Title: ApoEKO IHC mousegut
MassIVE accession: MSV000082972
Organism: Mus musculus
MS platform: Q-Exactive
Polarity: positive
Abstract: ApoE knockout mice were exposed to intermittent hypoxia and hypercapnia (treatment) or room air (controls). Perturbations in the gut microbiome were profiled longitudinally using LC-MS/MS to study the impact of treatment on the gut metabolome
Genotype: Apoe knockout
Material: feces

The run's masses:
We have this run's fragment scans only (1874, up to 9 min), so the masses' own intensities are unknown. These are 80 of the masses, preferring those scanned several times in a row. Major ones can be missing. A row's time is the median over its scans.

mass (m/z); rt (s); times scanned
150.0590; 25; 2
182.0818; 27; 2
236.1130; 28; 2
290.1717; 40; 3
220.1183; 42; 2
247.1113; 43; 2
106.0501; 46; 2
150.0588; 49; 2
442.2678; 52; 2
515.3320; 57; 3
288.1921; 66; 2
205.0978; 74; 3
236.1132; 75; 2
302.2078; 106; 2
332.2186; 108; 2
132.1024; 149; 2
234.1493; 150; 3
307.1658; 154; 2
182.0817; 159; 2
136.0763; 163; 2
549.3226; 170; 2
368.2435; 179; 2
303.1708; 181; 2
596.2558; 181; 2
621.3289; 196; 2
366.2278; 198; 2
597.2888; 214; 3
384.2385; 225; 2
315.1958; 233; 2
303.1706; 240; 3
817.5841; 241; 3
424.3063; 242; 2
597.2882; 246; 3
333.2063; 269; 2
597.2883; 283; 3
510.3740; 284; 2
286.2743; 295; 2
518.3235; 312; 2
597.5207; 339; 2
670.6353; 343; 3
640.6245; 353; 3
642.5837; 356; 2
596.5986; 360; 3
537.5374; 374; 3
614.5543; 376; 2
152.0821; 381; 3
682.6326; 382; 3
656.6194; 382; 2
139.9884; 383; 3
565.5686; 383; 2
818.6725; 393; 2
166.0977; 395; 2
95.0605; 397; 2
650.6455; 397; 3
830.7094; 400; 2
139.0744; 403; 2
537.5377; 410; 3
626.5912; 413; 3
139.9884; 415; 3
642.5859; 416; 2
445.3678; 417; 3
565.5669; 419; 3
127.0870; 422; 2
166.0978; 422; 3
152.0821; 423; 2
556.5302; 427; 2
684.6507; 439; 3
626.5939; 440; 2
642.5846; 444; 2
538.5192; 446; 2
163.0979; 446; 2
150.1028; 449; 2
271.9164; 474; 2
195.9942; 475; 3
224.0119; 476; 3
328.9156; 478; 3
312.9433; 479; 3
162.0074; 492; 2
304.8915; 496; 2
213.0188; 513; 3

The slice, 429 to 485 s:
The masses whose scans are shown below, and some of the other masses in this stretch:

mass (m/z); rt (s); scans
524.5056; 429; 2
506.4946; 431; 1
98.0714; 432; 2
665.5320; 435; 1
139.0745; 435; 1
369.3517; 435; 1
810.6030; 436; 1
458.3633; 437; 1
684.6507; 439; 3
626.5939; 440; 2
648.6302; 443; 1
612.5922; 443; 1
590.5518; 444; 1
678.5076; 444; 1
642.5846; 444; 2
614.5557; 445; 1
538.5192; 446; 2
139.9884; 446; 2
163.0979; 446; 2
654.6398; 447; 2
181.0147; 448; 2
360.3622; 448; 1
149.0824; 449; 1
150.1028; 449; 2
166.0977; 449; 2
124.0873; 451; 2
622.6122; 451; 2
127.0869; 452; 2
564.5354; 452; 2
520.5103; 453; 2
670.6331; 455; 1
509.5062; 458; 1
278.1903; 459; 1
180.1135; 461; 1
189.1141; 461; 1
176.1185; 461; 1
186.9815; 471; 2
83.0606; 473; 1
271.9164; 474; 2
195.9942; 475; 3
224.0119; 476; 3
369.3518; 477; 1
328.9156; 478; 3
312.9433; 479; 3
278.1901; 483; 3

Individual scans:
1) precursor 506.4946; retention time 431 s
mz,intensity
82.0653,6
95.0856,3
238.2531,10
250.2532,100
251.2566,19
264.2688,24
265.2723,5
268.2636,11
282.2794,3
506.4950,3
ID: Ion formula C33H64NO2+; adduct and structure open.
Assigned peaks: 82.0653: C5H8N+; 238.2531: C16H32N+; 250.2532: C17H32N+; 264.2688: C18H34N+; 268.2636: C17H34NO+; 506.4950: precursor

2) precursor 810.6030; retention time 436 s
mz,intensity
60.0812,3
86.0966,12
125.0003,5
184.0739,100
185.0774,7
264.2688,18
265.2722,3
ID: Lipid: PC 38:4 (C46H84NO8P, [M+H]+).
Assigned peaks: 86.0966: C5H12N+; 125.0003: C2H6O4P+; 184.0739: C5H15NO4P+; 264.2688: C18H34N+

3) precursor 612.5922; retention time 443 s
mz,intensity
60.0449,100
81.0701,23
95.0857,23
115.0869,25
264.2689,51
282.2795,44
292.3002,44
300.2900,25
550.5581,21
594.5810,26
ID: Ion C38H78NO4+, likely [M+H]+ of C38H77NO4; structure open.
Assigned peaks: 60.0449: C2H6NO+; 81.0701: C6H9+; 95.0857: C7H11+; 264.2689: C18H34N+; 282.2795: C18H36NO+; 292.3002: C20H38N+; 300.2900: C18H38NO2+; 550.5581: C36H72NO2+ loss of C2H6O2

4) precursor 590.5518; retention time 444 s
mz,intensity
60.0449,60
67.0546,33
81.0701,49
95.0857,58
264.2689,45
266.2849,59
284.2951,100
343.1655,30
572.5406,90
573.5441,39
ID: Lipid: Cer 38:3;O2 (C38H71NO3, [M+H]+).
Assigned peaks: 60.0449: C2H6NO+; 67.0546: C5H7+; 81.0701: C6H9+; 95.0857: C7H11+; 264.2689: C18H34N+; 266.2849: C18H36N+; 284.2951: C18H38NO+; 572.5406: C38H70NO2+ loss of H2O

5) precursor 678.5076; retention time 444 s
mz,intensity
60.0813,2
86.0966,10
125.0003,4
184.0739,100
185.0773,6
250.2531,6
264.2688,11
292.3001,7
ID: PC 28:0, C36H72NO8P, [M+H]+; phosphatidylcholine by its class-specific fragments.
Assigned peaks: 86.0966: C5H12N+; 125.0003: C2H6O4P+; 184.0739: C5H15NO4P+; 250.2531: C17H32N+; 264.2688: C18H34N+; 292.3001: C20H38N+

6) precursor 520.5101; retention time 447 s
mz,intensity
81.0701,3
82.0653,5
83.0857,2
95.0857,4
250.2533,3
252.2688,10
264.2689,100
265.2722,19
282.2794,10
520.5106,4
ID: Lipid: Cer 18:1;O2/16:0 (C34H67NO3, [M+H-H2O]+).
Assigned peaks: 82.0653: C5H8N+; 252.2688: C17H34N+; 264.2689: C18H34N+; 282.2794: C18H36NO+; 520.5106: precursor

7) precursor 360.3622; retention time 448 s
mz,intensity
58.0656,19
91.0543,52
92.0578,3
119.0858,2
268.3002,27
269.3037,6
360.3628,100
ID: [M]+ of C25H46N: Cetalkonium, CCCCCCCCCCCCCCCC[N+](C)(C)Cc1ccccc1, or an isomer much like it. Class: Benzene and substituted derivatives.
Assigned peaks: 58.0656: C3H8N+; 91.0543: C7H7+; 268.3002: C18H38N+ loss of C7H8; 360.3628: precursor

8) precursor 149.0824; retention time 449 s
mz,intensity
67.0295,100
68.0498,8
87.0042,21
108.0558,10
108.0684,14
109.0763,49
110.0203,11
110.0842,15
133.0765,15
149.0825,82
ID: Ion formula C7H9N4+; adduct and structure open.
Possible structures for C7H8N4 [M+H]+ (probability): (2,6-dimethylpyrimidin-4-yl)cyanamide, Cc1cc(NC#N)nc(C)n1, p=7%; 5,7-dimethyl-[1,2,4]triazolo[1,5-a]pyrimidine, Cc1cc(C)n2ncnc2n1, p=3%; none of these, p=90%
Assigned peaks: 67.0295: C3H3N2+ loss of C4H6N2; 68.0498: C4H6N+ loss of C3H3N3; 108.0558: C5H6N3+ loss of C2H3N; 108.0684: C6H8N2+•; 109.0763: C6H9N2+ loss of CN2; 149.0825: precursor

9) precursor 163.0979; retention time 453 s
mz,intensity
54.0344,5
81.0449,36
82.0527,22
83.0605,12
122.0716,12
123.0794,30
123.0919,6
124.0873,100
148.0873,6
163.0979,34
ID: Ion formula C8H11N4+; adduct and structure open.
Assigned peaks: 54.0344: C3H4N+; 81.0449: C4H5N2+ loss of C4H6N2; 83.0605: C4H7N2+ loss of C4H4N2; 122.0716: C6H8N3+ loss of C2H3N; 123.0794: C6H9N3+•; 123.0919: C7H11N2+ loss of CN2; 124.0873: C6H10N3+ loss of C2HN; 163.0979: precursor

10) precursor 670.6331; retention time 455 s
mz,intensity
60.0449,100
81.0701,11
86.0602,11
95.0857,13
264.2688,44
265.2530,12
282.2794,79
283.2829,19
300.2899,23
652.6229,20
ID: Ion C41H84NO5+, likely [M+H]+ of C41H83NO5; structure open.
Assigned peaks: 60.0449: C2H6NO+; 81.0701: C6H9+; 86.0602: C4H8NO+; 95.0857: C7H11+; 264.2688: C18H34N+; 265.2530: C18H33O+; 282.2794: C18H36NO+; 300.2899: C18H38NO2+; 652.6229: C41H82NO4+ loss of H2O

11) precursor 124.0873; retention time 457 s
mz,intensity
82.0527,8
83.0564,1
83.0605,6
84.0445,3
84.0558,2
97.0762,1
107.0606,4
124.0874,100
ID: Ion formula C6H10N3+; adduct and structure open.
Assigned peaks: 83.0605: C4H7N2+ loss of C2H3N; 84.0558: C3H6N3+ loss of C3H4; 97.0762: C5H9N2+ loss of HCN; 107.0606: C6H7N2+ loss of NH3; 124.0874: precursor

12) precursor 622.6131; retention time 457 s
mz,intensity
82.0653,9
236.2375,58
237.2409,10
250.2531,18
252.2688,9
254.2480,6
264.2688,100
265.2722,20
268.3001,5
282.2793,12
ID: [M+H]+ of Cer 40:1;O2, C40H79NO3 (rule-based lipid annotation).
Assigned peaks: 82.0653: C5H8N+; 236.2375: C16H30N+; 250.2531: C17H32N+; 252.2688: C17H34N+; 254.2480: C16H32NO+; 264.2688: C18H34N+; 268.3001: C18H38N+; 282.2793: C18H36NO+

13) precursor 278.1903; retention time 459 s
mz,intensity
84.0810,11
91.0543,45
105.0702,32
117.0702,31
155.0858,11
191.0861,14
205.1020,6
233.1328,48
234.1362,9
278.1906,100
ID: [M+H]+ of Amitriptyline (C20H23N); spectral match. CN(C)CCC=C1c2ccccc2CCc2ccccc21.
Assigned peaks: 84.0810: C5H10N+; 91.0543: C7H7+ benzyl/tropylium; 105.0702: C8H9+; 117.0702: C9H9+; 155.0858: C12H11+; 191.0861: C15H11+ loss of C5H13N; 205.1020: C16H13+ loss of C4H11N; 233.1328: C18H17+ loss of C2H7N; 278.1906: precursor

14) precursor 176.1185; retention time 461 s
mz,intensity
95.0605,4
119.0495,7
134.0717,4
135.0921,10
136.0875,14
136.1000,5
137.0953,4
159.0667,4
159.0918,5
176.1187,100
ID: Ion formula C10H14N3+; adduct and structure open.
Assigned peaks: 95.0605: C5H7N2+ loss of C5H7N; 134.0717: C7H8N3+ loss of C3H6; 135.0921: C8H11N2+ loss of C2H3N; 136.0875: C7H10N3+ loss of C3H4; 136.1000: C8H12N2+•; 137.0953: C7H11N3+•; 159.0918: C10H11N2+ loss of NH3; 176.1187: precursor

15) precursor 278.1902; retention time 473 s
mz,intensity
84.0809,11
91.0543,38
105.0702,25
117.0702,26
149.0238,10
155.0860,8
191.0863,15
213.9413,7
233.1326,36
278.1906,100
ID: Ion formula C20H24N+; adduct and structure open.
Assigned peaks: 84.0809: C5H10N+; 91.0543: C7H7+; 105.0702: C8H9+; 117.0702: C9H9+; 155.0860: C12H11+; 191.0863: C15H11+ loss of C5H13N; 233.1326: C18H17+ loss of C2H7N; 278.1906: precursor

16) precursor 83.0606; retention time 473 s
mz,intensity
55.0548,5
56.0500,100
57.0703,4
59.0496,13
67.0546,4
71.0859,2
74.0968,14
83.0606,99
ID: Ion C4H7N2+, likely [M+H]+ of C4H6N2; structure open.
Possible structures for C4H6N2 [M+H]+ (probability): Fomepizole, Cc1cn[nH]c1, p=29%; 4-methylimidazole, Cc1cnc[nH]1, p=6%; none of these, p=65%
Assigned peaks: 56.0500: C3H6N+ loss of HCN; 83.0606: precursor

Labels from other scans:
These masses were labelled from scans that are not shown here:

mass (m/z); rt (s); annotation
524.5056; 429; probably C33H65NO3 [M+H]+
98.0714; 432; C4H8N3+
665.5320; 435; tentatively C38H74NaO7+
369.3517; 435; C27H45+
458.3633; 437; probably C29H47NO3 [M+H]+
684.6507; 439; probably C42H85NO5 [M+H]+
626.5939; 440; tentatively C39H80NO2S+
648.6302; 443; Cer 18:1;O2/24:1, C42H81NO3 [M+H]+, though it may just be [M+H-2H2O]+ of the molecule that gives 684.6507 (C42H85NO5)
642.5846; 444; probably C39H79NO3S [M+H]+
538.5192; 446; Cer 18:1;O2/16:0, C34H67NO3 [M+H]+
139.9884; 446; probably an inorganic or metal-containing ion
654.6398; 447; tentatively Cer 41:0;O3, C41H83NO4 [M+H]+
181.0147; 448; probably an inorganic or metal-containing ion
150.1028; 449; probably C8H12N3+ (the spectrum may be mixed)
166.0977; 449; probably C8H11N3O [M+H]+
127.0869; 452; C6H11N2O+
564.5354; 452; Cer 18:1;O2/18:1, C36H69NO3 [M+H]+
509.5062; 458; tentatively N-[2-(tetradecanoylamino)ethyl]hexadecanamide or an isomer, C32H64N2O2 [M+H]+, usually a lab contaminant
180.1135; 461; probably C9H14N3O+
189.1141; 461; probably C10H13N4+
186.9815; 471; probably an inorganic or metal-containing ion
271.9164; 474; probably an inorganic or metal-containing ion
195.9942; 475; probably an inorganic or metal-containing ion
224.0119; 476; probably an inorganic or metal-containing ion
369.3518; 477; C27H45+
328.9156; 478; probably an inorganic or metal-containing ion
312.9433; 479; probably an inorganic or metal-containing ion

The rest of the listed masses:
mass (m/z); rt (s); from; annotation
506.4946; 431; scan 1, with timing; probably [M+H-H2O]+ of the molecule that gives 524.5056 (C33H65NO3)
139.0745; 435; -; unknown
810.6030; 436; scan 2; PC 38:4, C46H84NO8P [M+H]+
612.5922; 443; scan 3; probably C38H77NO4 [M+H]+
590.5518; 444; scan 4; Cer 38:3;O2, C38H71NO3 [M+H]+
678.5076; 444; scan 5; PC 28:0, C36H72NO8P [M+H]+
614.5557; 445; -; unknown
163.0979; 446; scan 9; C8H11N4+
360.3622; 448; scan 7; Cetalkonium or an isomer, C25H46N [M]+, usually a lab contaminant
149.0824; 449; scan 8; C7H9N4+
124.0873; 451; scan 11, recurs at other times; C6H10N3+ (perhaps background, or a peak's tail)
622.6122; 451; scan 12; Cer 40:1;O2, C40H79NO3 [M+H]+
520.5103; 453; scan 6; Cer 18:1;O2/16:0, C34H67NO3 [M+H-H2O]+
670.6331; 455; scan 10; probably C41H83NO5 [M+H]+
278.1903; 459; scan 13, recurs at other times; putatively Amitriptyline, C20H23N [M+H]+ (perhaps background, or a peak's tail)
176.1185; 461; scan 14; C10H14N3+
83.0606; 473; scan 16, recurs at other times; probably C4H6N2 [M+H]+ (perhaps background, or a peak's tail)
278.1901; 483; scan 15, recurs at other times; C20H24N+ (perhaps background, or a peak's tail)

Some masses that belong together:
- At 429 s, 2 masses probably come from one molecule, C33H65NO3: 524.5056 [M+H]+ and 506.4946 [M+H-H2O]+.